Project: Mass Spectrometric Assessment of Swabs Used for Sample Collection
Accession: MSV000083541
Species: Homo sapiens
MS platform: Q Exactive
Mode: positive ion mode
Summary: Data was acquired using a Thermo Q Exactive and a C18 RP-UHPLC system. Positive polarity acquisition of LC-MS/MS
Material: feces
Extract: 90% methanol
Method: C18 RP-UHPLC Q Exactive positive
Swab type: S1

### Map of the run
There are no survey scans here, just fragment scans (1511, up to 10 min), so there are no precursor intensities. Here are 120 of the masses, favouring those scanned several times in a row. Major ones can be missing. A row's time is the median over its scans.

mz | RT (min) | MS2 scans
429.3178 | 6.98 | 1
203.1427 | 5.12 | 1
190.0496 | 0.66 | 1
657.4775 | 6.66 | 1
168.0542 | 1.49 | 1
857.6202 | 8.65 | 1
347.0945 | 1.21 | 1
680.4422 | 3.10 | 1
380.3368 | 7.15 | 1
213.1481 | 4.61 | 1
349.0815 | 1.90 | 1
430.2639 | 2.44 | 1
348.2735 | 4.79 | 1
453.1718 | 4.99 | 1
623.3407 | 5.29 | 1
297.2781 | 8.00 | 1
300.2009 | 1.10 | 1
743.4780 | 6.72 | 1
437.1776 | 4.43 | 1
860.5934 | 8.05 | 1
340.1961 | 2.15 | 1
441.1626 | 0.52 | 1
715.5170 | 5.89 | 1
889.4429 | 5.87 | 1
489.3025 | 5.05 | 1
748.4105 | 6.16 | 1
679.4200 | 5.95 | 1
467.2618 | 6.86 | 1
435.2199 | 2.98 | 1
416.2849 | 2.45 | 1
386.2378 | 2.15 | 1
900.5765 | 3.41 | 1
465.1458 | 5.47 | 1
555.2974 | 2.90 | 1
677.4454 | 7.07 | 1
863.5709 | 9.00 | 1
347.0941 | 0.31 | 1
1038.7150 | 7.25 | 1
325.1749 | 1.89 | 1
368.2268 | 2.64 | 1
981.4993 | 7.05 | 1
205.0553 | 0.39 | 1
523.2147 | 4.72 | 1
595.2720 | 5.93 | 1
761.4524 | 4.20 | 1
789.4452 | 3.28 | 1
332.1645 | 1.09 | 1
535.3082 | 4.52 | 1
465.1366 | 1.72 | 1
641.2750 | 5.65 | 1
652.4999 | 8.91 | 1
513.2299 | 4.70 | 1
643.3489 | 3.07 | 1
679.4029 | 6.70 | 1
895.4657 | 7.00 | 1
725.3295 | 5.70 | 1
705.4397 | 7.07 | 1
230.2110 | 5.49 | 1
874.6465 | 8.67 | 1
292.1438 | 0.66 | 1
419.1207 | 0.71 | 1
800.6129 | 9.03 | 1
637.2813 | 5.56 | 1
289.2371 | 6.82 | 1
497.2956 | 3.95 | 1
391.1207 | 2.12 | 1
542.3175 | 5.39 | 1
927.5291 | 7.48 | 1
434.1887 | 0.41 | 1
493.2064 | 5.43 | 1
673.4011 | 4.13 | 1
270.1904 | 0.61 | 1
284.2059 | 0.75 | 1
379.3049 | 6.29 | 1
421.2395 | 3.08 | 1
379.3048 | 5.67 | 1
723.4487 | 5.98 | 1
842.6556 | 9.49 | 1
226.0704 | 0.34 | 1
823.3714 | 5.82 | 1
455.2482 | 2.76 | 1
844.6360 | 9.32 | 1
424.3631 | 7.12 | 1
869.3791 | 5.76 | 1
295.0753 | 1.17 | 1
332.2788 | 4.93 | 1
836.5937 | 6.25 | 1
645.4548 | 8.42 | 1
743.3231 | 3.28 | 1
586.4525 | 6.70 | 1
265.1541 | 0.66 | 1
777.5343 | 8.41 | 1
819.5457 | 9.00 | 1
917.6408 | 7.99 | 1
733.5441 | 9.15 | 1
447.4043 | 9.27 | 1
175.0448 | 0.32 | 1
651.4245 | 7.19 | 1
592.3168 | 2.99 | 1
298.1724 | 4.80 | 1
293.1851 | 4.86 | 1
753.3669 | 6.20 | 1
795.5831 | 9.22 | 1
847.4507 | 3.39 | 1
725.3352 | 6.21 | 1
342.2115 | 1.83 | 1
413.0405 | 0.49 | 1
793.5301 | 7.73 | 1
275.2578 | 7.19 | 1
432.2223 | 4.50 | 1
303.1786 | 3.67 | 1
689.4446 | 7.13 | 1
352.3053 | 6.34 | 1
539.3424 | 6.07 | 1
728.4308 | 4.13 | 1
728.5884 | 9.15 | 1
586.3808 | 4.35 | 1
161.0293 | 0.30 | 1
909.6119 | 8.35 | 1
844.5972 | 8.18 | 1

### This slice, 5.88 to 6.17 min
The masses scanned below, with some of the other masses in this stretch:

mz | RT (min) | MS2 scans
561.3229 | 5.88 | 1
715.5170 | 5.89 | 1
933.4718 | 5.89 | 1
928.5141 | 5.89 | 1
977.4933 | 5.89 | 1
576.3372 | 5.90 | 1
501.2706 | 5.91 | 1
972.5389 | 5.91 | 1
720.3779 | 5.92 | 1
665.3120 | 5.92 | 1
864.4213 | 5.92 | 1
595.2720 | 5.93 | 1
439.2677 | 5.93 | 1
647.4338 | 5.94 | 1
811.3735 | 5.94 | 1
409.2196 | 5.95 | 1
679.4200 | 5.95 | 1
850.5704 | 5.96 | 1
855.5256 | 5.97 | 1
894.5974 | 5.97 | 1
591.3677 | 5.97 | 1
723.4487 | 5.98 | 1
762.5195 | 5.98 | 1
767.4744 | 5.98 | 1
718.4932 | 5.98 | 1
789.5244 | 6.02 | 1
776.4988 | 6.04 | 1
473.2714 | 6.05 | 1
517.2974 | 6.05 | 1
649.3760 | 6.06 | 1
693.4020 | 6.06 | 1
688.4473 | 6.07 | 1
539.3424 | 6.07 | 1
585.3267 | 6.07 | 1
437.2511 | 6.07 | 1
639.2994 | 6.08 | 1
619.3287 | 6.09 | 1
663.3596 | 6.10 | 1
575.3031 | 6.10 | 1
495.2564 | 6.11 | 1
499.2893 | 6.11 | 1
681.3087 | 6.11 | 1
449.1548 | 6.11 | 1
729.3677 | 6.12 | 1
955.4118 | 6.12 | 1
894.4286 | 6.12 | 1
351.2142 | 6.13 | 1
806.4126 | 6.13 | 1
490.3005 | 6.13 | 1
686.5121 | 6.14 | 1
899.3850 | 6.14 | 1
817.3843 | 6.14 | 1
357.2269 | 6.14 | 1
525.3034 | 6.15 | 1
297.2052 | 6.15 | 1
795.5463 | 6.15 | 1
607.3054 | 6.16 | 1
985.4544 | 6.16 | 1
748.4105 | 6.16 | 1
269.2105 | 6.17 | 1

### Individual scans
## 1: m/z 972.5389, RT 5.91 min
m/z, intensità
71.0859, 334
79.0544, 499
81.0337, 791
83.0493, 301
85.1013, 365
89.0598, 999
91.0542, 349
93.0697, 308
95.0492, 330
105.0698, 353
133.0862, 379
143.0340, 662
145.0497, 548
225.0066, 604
Small ions: 145.0497 C6H9O4+, 143.0340 C6H7O4+, 105.0698 C8H9+, 95.0492 C6H7O+, 93.0697 C7H9+, 91.0542 C7H7+, 89.0598 C4H9O2+, 85.1013 C6H13+, 83.0493 C5H7O+, 81.0337 C5H5O+, 79.0544 C6H7+, 71.0859 C5H11+.

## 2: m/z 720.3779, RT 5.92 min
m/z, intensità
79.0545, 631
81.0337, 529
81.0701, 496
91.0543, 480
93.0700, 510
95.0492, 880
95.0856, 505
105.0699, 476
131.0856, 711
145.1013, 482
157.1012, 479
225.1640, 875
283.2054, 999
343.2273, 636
Tentative formulas, best first: C34H58NO15+, score 0.63. The first would be C34H54O15 as [M+NH4]+. Under C34H58NO15+: assigned ions: 343.2273 C22H31O3+, 283.2054 C20H27O+, 225.1640 C17H21+, 157.1012 C12H13+, 145.1013 C11H13+, 105.0699 C8H9+, 95.0856 C7H11+, 95.0492 C6H7O+, 93.0700 C7H9+, 91.0543 C7H7+, 81.0701 C6H9+, 81.0337 C5H5O+, 79.0545 C6H7+.

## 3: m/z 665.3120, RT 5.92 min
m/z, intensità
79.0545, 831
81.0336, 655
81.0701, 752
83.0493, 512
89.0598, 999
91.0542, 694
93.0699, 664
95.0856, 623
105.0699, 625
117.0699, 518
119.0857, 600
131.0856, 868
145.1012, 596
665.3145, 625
Likely formula C32H50O13 ([M+Na]+, ion C32H50NaO13+). This ion alone may not settle the call. Estimated probability 0.71.
Peak formulas, by exact mass:
  79.0545 C6H7+
  81.0336 C5H5O+
  81.0701 C6H9+
  83.0493 C5H7O+
  89.0598 C4H9O2+
  91.0542 C7H7+
  93.0699 C7H9+
  95.0856 C7H11+
  105.0699 C8H9+
  117.0699 C9H9+
  119.0857 C9H11+
  145.1012 C11H13+
  665.3145 precursor

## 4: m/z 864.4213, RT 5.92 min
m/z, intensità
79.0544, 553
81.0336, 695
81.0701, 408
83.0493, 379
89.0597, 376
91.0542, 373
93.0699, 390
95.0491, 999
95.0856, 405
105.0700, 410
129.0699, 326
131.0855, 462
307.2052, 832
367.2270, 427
Small ions: 129.0699 C10H9+, 105.0700 C8H9+, 95.0856 C7H11+, 95.0491 C6H7O+, 93.0699 C7H9+, 91.0542 C7H7+, 89.0597 C4H9O2+, 83.0493 C5H7O+, 81.0701 C6H9+, 81.0336 C5H5O+, 79.0544 C6H7+.

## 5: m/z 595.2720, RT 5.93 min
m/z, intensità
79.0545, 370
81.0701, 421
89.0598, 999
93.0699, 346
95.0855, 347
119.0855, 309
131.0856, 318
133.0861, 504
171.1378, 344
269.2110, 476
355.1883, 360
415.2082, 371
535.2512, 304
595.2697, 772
Mass differences fit C2H4O2 to 535.2512, C6H12O6 to 415.2082. Small ions: 171.1378 C10H19O2+, 119.0855 C9H11+, 95.0855 C7H11+, 93.0699 C7H9+, 89.0598 C4H9O2+, 81.0701 C6H9+, 79.0545 C6H7+. Tentative formulas, best first: C28H44NaO12+, score 0.33.

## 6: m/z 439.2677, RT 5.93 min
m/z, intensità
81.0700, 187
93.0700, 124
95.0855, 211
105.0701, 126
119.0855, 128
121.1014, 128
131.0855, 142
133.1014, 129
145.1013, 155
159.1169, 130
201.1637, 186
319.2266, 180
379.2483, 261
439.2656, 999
Mass differences fit C2H4O2 to 379.2483. Tentative formulas, best first: C24H39O7+, score 0.68. Under C24H39O7+: fragments: 379.2483 C22H35O5+, 319.2266 C20H31O3+, 201.1637 C15H21+, 159.1169 C12H15+, 145.1013 C11H13+, 121.1014 C9H13+, 119.0855 C9H11+, 105.0701 C8H9+, 95.0855 C7H11+, 93.0700 C7H9+, 81.0700 C6H9+.

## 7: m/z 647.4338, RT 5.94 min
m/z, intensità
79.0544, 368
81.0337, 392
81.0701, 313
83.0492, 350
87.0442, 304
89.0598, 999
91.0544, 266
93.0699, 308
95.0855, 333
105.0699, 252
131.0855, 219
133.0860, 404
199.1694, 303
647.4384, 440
Small ions: 105.0699 C8H9+, 95.0855 C7H11+, 93.0699 C7H9+, 91.0544 C7H7+, 89.0598 C4H9O2+, 87.0442 C4H7O2+, 83.0492 C5H7O+, 81.0701 C6H9+, 81.0337 C5H5O+, 79.0544 C6H7+. Tentative formulas, best first: C34H63O11+, score 0.30.

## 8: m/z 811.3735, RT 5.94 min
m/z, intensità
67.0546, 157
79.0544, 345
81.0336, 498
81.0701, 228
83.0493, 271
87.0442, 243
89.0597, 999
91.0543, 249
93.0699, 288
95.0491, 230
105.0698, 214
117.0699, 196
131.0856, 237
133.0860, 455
Small ions: 117.0699 C9H9+, 105.0698 C8H9+, 95.0491 C6H7O+, 93.0699 C7H9+, 91.0543 C7H7+, 89.0597 C4H9O2+, 87.0442 C4H7O2+, 83.0493 C5H7O+, 81.0701 C6H9+, 81.0336 C5H5O+, 79.0544 C6H7+, 67.0546 C5H7+.

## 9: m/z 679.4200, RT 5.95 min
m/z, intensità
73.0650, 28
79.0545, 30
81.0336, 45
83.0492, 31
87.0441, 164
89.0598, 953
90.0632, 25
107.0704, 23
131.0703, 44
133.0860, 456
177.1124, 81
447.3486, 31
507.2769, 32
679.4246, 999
Small ions: 89.0598 C4H9O2+, 87.0441 C4H7O2+.

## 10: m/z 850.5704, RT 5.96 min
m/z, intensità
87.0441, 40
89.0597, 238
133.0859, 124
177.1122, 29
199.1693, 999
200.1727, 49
Tentatively CCCCCCCCCC(=O)OCCOCCOCCOCCOCCOCCOCCOCCOCCOCCOCCOCCOCCOCCOCCO (C40H80O17, [M+NH4]+). Estimated probability 0.68. Likely class: Fatty Acyls.
Ranked candidates for C40H80O17 [M+NH4]+:
  CCCCCCCCCC(=O)OCCOCCOCCOCCOCCOCCOCCOCCOCCOCCOCCOCCOCCOCCOCCO 0.68
  something else 0.32
Peak formulas, by exact mass:
  89.0597 C4H9O2+
  199.1693 C12H23O2+

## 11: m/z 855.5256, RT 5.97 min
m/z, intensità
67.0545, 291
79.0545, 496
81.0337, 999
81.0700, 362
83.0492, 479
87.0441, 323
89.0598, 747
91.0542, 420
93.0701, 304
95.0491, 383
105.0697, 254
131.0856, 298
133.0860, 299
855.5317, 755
Appears at about the same time as scan 10, and together they fit one molecule, C40H80O17, as [M+NH4]+ there and [M+Na]+ here. Tentatively CCCCCCCCCC(=O)OCCOCCOCCOCCOCCOCCOCCOCCOCCOCCOCCOCCOCCOCCOCCO (C40H80O17, [M+Na]+). Estimated probability 0.62. Likely class: Fatty Acyls. This ion alone may not settle the call.
Peak formulas, by exact mass:
  67.0545 C5H7+
  79.0545 C6H7+
  81.0337 C5H5O+
  81.0700 C6H9+
  83.0492 C5H7O+
  87.0441 C4H7O2+
  89.0598 C4H9O2+
  91.0542 C7H7+
  93.0701 C7H9+
  95.0491 C6H7O+
  105.0697 C8H9+
  855.5317 precursor

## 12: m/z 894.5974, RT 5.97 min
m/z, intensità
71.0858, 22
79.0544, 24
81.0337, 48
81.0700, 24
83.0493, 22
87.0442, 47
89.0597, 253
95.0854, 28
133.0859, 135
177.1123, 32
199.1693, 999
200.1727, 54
Tentatively CCCCCCCCCC(=O)OCCOCCOCCOCCOCCOCCOCCOCCOCCOCCOCCOCCOCCOCCOCCOCCO (C42H84O18, [M+NH4]+). This scan alone may not settle the call. Estimated probability 0.51.
Ranked candidates for C42H84O18 [M+NH4]+:
  CCCCCCCCCC(=O)OCCOCCOCCOCCOCCOCCOCCOCCOCCOCCOCCOCCOCCOCCOCCOCCO 0.51
  something else 0.49
Peak formulas, by exact mass:
  81.0337 C5H5O+
  87.0442 C4H7O2+
  89.0597 C4H9O2+
  199.1693 C12H23O2+

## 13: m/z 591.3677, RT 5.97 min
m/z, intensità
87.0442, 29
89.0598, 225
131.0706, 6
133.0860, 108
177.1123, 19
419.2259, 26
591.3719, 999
Small ions: 89.0598 C4H9O2+, 87.0442 C4H7O2+.

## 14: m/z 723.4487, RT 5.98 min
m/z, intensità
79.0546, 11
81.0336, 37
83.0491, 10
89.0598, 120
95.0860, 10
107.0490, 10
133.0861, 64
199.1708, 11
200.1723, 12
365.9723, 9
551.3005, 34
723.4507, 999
Tentatively CCCCCCCCCC(=O)OCCOCCOCCOCCOCCOCCOCCOCCOCCOCCOCCOCCO (C34H68O14, [M+Na]+). Estimated probability 0.70. Likely class: Fatty Acyls. This ion alone may not settle the call.
Peak formulas, by exact mass:
  79.0546 C6H7+
  81.0336 C5H5O+
  83.0491 C5H7O+
  89.0598 C4H9O2+
  95.0860 C7H11+
  107.0490 C7H7O+
  723.4507 precursor

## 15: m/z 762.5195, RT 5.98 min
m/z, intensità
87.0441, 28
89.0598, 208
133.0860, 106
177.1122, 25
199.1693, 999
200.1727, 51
[M+NH4]+ of C36H72O15, probably CCCCCCCCCC(=O)OCCOCCOCCOCCOCCOCCOCCOCCOCCOCCOCCOCCOCCO. Estimated probability 0.72. Likely class: Fatty Acyls.
Ranked candidates for C36H72O15 [M+NH4]+:
  CCCCCCCCCC(=O)OCCOCCOCCOCCOCCOCCOCCOCCOCCOCCOCCOCCOCCO 0.72
  something else 0.28
Peak formulas, by exact mass:
  89.0598 C4H9O2+ from *CCOCCO
  199.1693 C12H23O2+ from *CCOC(=O)CCCCCCCCC

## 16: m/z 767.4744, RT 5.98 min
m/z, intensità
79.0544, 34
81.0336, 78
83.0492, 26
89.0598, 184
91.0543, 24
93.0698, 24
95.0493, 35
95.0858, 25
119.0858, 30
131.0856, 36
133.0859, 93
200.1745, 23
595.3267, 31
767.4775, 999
Comes out with scan 15, and the two masses fit one molecule, C36H72O15, as [M+NH4]+ there and [M+Na]+ here. So this ion is probably C36H72NaO15+.
Peak formulas, by exact mass:
  79.0544 C6H7+
  81.0336 C5H5O+
  83.0492 C5H7O+
  89.0598 C4H9O2+
  91.0543 C7H7+
  93.0698 C7H9+
  95.0493 C6H7O+
  95.0858 C7H11+
  119.0858 C9H11+
  767.4775 precursor

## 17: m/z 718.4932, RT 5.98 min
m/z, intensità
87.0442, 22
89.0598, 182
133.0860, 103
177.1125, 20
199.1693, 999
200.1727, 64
Comes out with scan 14, and together they fit one molecule, C34H68O14, as [M+Na]+ there and [M+NH4]+ here. Tentatively CCCCCCCCCC(=O)OCCOCCOCCOCCOCCOCCOCCOCCOCCOCCOCCOCCO (C34H68O14, [M+NH4]+). Estimated probability 0.62. Likely class: Fatty Acyls.
Ranked candidates for C34H68O14 [M+NH4]+:
  CCCCCCCCCC(=O)OCCOCCOCCOCCOCCOCCOCCOCCOCCOCCOCCOCCO 0.62
  something else 0.38
Peak formulas, by exact mass:
  89.0598 C4H9O2+
  199.1693 C12H23O2+

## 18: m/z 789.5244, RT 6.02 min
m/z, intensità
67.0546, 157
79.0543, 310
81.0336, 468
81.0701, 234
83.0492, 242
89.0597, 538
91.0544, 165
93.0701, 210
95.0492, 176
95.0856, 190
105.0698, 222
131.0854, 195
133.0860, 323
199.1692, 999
Small ions: 105.0698 C8H9+, 95.0856 C7H11+, 95.0492 C6H7O+, 93.0701 C7H9+, 91.0544 C7H7+, 89.0597 C4H9O2+, 83.0492 C5H7O+, 81.0701 C6H9+, 81.0336 C5H5O+, 79.0543 C6H7+, 67.0546 C5H7+.

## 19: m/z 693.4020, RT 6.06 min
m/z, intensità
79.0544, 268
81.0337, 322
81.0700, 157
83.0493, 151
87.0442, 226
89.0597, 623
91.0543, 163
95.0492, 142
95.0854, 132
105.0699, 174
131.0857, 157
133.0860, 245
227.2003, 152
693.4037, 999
Tentatively CCCCCCCCCC(=O)OCCOCCOCCOCCOCCOCCOCCOCCOCCOCCOCC(=O)O (C32H62O14, [M+Na]+). Estimated probability 0.56.
Ranked candidates for C32H62O14 [M+Na]+:
  CCCCCCCCCC(=O)OCCOCCOCCOCCOCCOCCOCCOCCOCCOCCOCC(=O)O 0.56
  something else 0.44
Peak formulas, by exact mass:
  79.0544 C6H7+
  81.0337 C5H5O+
  81.0700 C6H9+
  83.0493 C5H7O+
  87.0442 C4H7O2+
  89.0597 C4H9O2+
  91.0543 C7H7+
  95.0492 C6H7O+
  95.0854 C7H11+
  105.0699 C8H9+
  227.2003 C14H27O2+
  693.4037 precursor

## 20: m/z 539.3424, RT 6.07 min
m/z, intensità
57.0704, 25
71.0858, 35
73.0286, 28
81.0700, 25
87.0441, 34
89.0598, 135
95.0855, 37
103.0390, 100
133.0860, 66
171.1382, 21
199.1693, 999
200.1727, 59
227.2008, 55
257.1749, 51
Tentative formulas, best first: C26H51O11+, score 0.67. The first would be C26H50O11 as [M+H]+. Under C26H51O11+: peaks explained: 257.1749 C14H25O4+, 227.2008 C14H27O2+, 199.1693 C12H23O2+, 103.0390 C4H7O3+, 89.0598 C4H9O2+.

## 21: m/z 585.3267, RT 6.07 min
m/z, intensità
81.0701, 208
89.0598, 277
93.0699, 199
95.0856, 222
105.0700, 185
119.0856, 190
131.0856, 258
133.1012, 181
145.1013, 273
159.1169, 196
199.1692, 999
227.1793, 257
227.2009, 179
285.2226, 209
Tentative formulas, best first: C30H49O11+, score 0.82. Under C30H49O11+: fragment formulas: 227.2009 C14H27O2+, 227.1793 C17H23+, 199.1692 C12H23O2+, 159.1169 C12H15+, 145.1013 C11H13+, 119.0856 C9H11+, 105.0700 C8H9+, 95.0856 C7H11+, 93.0699 C7H9+, 89.0598 C4H9O2+, 81.0701 C6H9+.

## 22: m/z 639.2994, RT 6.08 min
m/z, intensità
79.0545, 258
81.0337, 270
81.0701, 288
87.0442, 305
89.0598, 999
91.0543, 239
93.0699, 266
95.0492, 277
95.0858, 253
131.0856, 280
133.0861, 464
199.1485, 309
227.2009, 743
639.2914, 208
Tentative formulas, best first: C32H47O13+, score 0.72. The first would be C32H46O13 as [M+H]+. Under C32H47O13+: fragments: 227.2009 C14H27O2+, 199.1485 C15H19+, 95.0858 C7H11+, 95.0492 C6H7O+, 93.0699 C7H9+, 91.0543 C7H7+, 89.0598 C4H9O2+, 87.0442 C4H7O2+, 81.0701 C6H9+, 81.0337 C5H5O+, 79.0545 C6H7+.

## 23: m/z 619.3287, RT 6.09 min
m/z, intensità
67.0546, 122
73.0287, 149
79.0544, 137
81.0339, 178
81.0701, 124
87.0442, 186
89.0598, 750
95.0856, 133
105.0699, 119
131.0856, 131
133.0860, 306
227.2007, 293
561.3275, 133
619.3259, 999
Small ions: 105.0699 C8H9+, 95.0856 C7H11+, 89.0598 C4H9O2+, 87.0442 C4H7O2+, 81.0701 C6H9+, 81.0339 C5H5O+, 79.0544 C6H7+, 73.0287 C3H5O2+, 67.0546 C5H7+. Tentative formulas, best first: C28H52NaO13+, score 0.10.

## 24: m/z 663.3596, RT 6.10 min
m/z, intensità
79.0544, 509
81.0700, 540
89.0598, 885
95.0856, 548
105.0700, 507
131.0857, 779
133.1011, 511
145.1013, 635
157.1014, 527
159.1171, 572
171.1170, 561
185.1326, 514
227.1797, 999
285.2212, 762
Small ions: 171.1170 C13H15+, 159.1171 C12H15+, 157.1014 C12H13+, 145.1013 C11H13+, 105.0700 C8H9+, 95.0856 C7H11+, 89.0598 C4H9O2+, 81.0700 C6H9+, 79.0544 C6H7+. Tentative formulas, best first: C32H55O14+, score 0.24.

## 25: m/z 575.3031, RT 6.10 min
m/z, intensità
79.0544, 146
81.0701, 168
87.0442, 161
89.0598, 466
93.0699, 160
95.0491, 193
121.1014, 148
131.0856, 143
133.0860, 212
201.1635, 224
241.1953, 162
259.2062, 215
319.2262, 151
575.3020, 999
Small ions: 121.1014 C9H13+, 95.0491 C6H7O+, 93.0699 C7H9+, 89.0598 C4H9O2+, 87.0442 C4H7O2+, 81.0701 C6H9+, 79.0544 C6H7+. Tentative formulas, best first: C28H47O12+, score 0.31; C32H47O7S+, score 0.19.

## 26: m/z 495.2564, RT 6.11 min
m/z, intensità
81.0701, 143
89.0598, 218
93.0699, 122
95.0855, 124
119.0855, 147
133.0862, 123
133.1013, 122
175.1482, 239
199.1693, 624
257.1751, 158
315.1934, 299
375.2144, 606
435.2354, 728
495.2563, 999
Likely formula C24H40O9 ([M+Na]+, ion C24H40NaO9+). Estimated probability 0.80.
Peak formulas, by exact mass:
  81.0701 C6H9+
  89.0598 C4H9O2+
  93.0699 C7H9+
  95.0855 C7H11+
  119.0855 C9H11+
  175.1482 C13H19+
  199.1693 C12H23O2+
  257.1751 C14H25O4+
  315.1934 C18H28NaO3+
  375.2144 C20H32NaO5+
  435.2354 C22H36NaO7+ loss of C2H4O2
  495.2563 precursor

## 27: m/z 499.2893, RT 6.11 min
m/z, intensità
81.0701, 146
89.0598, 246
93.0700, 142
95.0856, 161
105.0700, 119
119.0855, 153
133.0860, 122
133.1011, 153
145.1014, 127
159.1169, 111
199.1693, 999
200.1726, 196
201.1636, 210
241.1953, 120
Best ion formula, uncertain: C24H44NaO9+. This ion alone may not settle the call. Estimated probability 0.55.
Peak formulas, by exact mass:
  81.0701 C6H9+
  89.0598 C4H9O2+
  93.0700 C7H9+
  95.0856 C7H11+
  105.0700 C8H9+
  119.0855 C9H11+
  145.1014 C11H13+
  159.1169 C12H15+
  199.1693 C12H23O2+
  201.1636 C15H21+
  241.1953 C18H25+

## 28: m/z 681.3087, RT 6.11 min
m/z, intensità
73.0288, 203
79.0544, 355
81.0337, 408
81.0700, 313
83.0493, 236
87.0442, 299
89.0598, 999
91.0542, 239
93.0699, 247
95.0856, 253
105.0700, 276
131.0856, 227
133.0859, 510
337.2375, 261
Small ions: 105.0700 C8H9+, 95.0856 C7H11+, 93.0699 C7H9+, 91.0542 C7H7+, 89.0598 C4H9O2+, 87.0442 C4H7O2+, 83.0493 C5H7O+, 81.0700 C6H9+, 81.0337 C5H5O+, 79.0544 C6H7+, 73.0288 C3H5O2+. Tentative formulas, best first: C27H54O17P+, score 0.25; C34H49O14+, score 0.18; C32H50NaO14+, score 0.13.

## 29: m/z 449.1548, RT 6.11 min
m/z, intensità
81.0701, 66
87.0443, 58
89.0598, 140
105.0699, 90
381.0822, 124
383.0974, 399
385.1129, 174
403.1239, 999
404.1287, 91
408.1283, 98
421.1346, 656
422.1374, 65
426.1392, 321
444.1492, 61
Small ions: 105.0699 C8H9+, 89.0598 C4H9O2+, 87.0443 C4H7O2+, 81.0701 C6H9+.

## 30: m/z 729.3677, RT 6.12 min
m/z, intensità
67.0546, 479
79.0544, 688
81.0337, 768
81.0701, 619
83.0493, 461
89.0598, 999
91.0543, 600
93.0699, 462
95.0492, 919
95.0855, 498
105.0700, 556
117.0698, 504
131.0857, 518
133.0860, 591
Tentative formulas, best first: C36H57O15+, score 0.75. The first would be C36H56O15 as [M+H]+. Under C36H57O15+: fragment formulas: 117.0698 C9H9+, 105.0700 C8H9+, 95.0855 C7H11+, 95.0492 C6H7O+, 93.0699 C7H9+, 91.0543 C7H7+, 89.0598 C4H9O2+, 83.0493 C5H7O+, 81.0701 C6H9+, 81.0337 C5H5O+, 79.0544 C6H7+, 67.0546 C5H7+.

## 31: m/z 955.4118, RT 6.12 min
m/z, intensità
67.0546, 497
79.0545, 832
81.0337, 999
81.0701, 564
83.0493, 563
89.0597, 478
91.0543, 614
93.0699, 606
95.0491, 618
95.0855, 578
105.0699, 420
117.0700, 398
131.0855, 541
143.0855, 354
Small ions: 143.0855 C11H11+, 117.0700 C9H9+, 105.0699 C8H9+, 95.0855 C7H11+, 95.0491 C6H7O+, 93.0699 C7H9+, 91.0543 C7H7+, 89.0597 C4H9O2+, 83.0493 C5H7O+, 81.0701 C6H9+, 81.0337 C5H5O+, 79.0545 C6H7+, 67.0546 C5H7+.

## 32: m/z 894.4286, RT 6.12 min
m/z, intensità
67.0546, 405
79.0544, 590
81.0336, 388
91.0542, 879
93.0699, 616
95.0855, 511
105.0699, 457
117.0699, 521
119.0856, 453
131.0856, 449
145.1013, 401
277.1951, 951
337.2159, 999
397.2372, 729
Small ions: 145.1013 C11H13+, 119.0856 C9H11+, 117.0699 C9H9+, 105.0699 C8H9+, 95.0855 C7H11+, 93.0699 C7H9+, 91.0542 C7H7+, 81.0336 C5H5O+, 79.0544 C6H7+, 67.0546 C5H7+.

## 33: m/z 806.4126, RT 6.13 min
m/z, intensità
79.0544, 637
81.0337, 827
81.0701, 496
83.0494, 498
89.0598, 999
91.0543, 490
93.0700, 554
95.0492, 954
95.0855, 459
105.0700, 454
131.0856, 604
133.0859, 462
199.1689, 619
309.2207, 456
Small ions: 105.0700 C8H9+, 95.0855 C7H11+, 95.0492 C6H7O+, 93.0700 C7H9+, 91.0543 C7H7+, 89.0598 C4H9O2+, 83.0494 C5H7O+, 81.0701 C6H9+, 81.0337 C5H5O+, 79.0544 C6H7+.

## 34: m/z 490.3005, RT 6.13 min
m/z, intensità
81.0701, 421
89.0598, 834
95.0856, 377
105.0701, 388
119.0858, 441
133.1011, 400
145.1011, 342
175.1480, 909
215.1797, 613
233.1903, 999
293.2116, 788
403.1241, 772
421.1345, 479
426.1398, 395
Elutes with scan 26, and together they fit one molecule, C24H40O9, as [M+Na]+ there and [M+NH4]+ here. The ion is then C24H44NO9+.
Peak formulas, by exact mass:
  81.0701 C6H9+
  89.0598 C4H9O2+
  95.0856 C7H11+
  105.0701 C8H9+
  119.0858 C9H11+
  145.1011 C11H13+
  175.1480 C13H19+
  215.1797 C16H23+
  233.1903 C16H25O+
  293.2116 C18H29O3+

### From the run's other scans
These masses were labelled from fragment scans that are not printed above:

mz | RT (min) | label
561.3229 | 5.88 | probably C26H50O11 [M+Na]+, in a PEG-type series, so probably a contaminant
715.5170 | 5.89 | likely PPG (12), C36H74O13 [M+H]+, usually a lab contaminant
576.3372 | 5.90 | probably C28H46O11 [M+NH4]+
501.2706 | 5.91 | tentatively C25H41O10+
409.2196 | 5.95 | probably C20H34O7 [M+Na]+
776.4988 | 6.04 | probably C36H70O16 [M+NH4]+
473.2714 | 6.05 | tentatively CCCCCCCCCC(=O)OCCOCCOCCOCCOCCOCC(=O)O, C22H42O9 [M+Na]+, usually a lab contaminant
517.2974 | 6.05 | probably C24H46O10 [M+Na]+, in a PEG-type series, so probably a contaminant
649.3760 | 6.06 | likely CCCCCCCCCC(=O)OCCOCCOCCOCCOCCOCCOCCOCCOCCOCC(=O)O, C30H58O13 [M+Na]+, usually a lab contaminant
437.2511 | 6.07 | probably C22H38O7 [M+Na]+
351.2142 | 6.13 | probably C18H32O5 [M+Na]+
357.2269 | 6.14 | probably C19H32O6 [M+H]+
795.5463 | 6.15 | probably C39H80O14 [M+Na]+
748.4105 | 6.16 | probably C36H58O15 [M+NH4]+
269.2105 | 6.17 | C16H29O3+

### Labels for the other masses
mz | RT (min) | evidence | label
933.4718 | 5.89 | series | probably a PEG-type polymer or detergent, in a series with steps of C2H4O
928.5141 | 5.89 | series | probably a PEG-type polymer or detergent, in a series with steps of C2H4O
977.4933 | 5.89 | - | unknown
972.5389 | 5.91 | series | probably a PEG-type polymer or detergent, in a series with steps of C2H4O
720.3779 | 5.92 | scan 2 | unknown
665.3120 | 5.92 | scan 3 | probably C32H50O13 [M+Na]+
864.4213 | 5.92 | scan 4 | unknown
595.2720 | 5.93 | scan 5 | unknown
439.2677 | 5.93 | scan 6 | unknown
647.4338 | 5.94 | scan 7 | unknown
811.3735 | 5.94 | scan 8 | unknown
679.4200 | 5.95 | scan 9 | unknown
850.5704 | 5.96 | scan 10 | tentatively CCCCCCCCCC(=O)OCCOCCOCCOCCOCCOCCOCCOCCOCCOCCOCCOCCOCCOCCOCCO, C40H80O17 [M+NH4]+, usually a lab contaminant
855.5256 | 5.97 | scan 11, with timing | probably [M+Na]+ of the molecule that gives 850.5704 (C40H80O17), usually a lab contaminant
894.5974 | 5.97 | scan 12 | tentatively CCCCCCCCCC(=O)OCCOCCOCCOCCOCCOCCOCCOCCOCCOCCOCCOCCOCCOCCOCCOCCO, C42H84O18 [M+NH4]+, usually a lab contaminant
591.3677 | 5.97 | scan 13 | unknown
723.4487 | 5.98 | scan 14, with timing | probably [M+Na]+ of the molecule that gives 718.4932 (C34H68O14), usually a lab contaminant
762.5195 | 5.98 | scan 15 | likely CCCCCCCCCC(=O)OCCOCCOCCOCCOCCOCCOCCOCCOCCOCCOCCOCCOCCO, C36H72O15 [M+NH4]+, usually a lab contaminant
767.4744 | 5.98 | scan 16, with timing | probably [M+Na]+ of the molecule that gives 762.5195 (C36H72O15), usually a lab contaminant
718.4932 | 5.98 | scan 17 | tentatively CCCCCCCCCC(=O)OCCOCCOCCOCCOCCOCCOCCOCCOCCOCCOCCOCCO, C34H68O14 [M+NH4]+, usually a lab contaminant
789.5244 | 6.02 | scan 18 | unknown
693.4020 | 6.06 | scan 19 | tentatively CCCCCCCCCC(=O)OCCOCCOCCOCCOCCOCCOCCOCCOCCOCCOCC(=O)O, C32H62O14 [M+Na]+, usually a lab contaminant
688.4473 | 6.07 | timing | probably [M+NH4]+ of the molecule that gives 693.4020 (C32H62O14), usually a lab contaminant
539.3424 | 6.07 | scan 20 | unknown
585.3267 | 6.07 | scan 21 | unknown
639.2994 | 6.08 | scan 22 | unknown
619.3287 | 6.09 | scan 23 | unknown
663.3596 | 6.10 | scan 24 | unknown
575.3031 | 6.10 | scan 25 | unknown
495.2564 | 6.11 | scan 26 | probably C24H40O9 [M+Na]+
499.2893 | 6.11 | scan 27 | tentatively C24H44NaO9+
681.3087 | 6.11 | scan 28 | unknown
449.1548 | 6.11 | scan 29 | unknown
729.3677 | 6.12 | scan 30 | unknown
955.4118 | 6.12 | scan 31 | unknown
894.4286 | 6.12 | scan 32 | unknown
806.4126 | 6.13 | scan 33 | unknown
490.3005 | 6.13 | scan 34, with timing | probably [M+NH4]+ of the molecule that gives 495.2564 (C24H40O9)
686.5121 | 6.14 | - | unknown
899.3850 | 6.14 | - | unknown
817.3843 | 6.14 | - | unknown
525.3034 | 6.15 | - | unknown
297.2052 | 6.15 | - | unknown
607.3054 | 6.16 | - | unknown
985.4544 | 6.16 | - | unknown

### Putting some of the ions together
- At 5.96 min, 2 masses probably come from one molecule, tentatively CCCCCCCCCC(=O)OCCOCCOCCOCCOCCOCCOCCOCCOCCOCCOCCOCCOCCOCCOCCO (C40H80O17), usually a lab contaminant: 850.5704 [M+NH4]+ and 855.5256 [M+Na]+.
- At 5.98 min, 2 masses probably come from one molecule, likely CCCCCCCCCC(=O)OCCOCCOCCOCCOCCOCCOCCOCCOCCOCCOCCOCCOCCO (C36H72O15), usually a lab contaminant: 762.5195 [M+NH4]+ and 767.4744 [M+Na]+.
- At 5.98 min, 2 masses probably come from one molecule, tentatively CCCCCCCCCC(=O)OCCOCCOCCOCCOCCOCCOCCOCCOCCOCCOCCOCCO (C34H68O14), usually a lab contaminant: 718.4932 [M+NH4]+ and 723.4487 [M+Na]+.
- At 6.06 min, 2 masses probably come from one molecule, tentatively CCCCCCCCCC(=O)OCCOCCOCCOCCOCCOCCOCCOCCOCCOCCOCC(=O)O (C32H62O14), usually a lab contaminant: 693.4020 [M+Na]+ and 688.4473 [M+NH4]+.
- At 6.11 min, 2 masses probably come from one molecule, C24H40O9: 495.2564 [M+Na]+ and 490.3005 [M+NH4]+.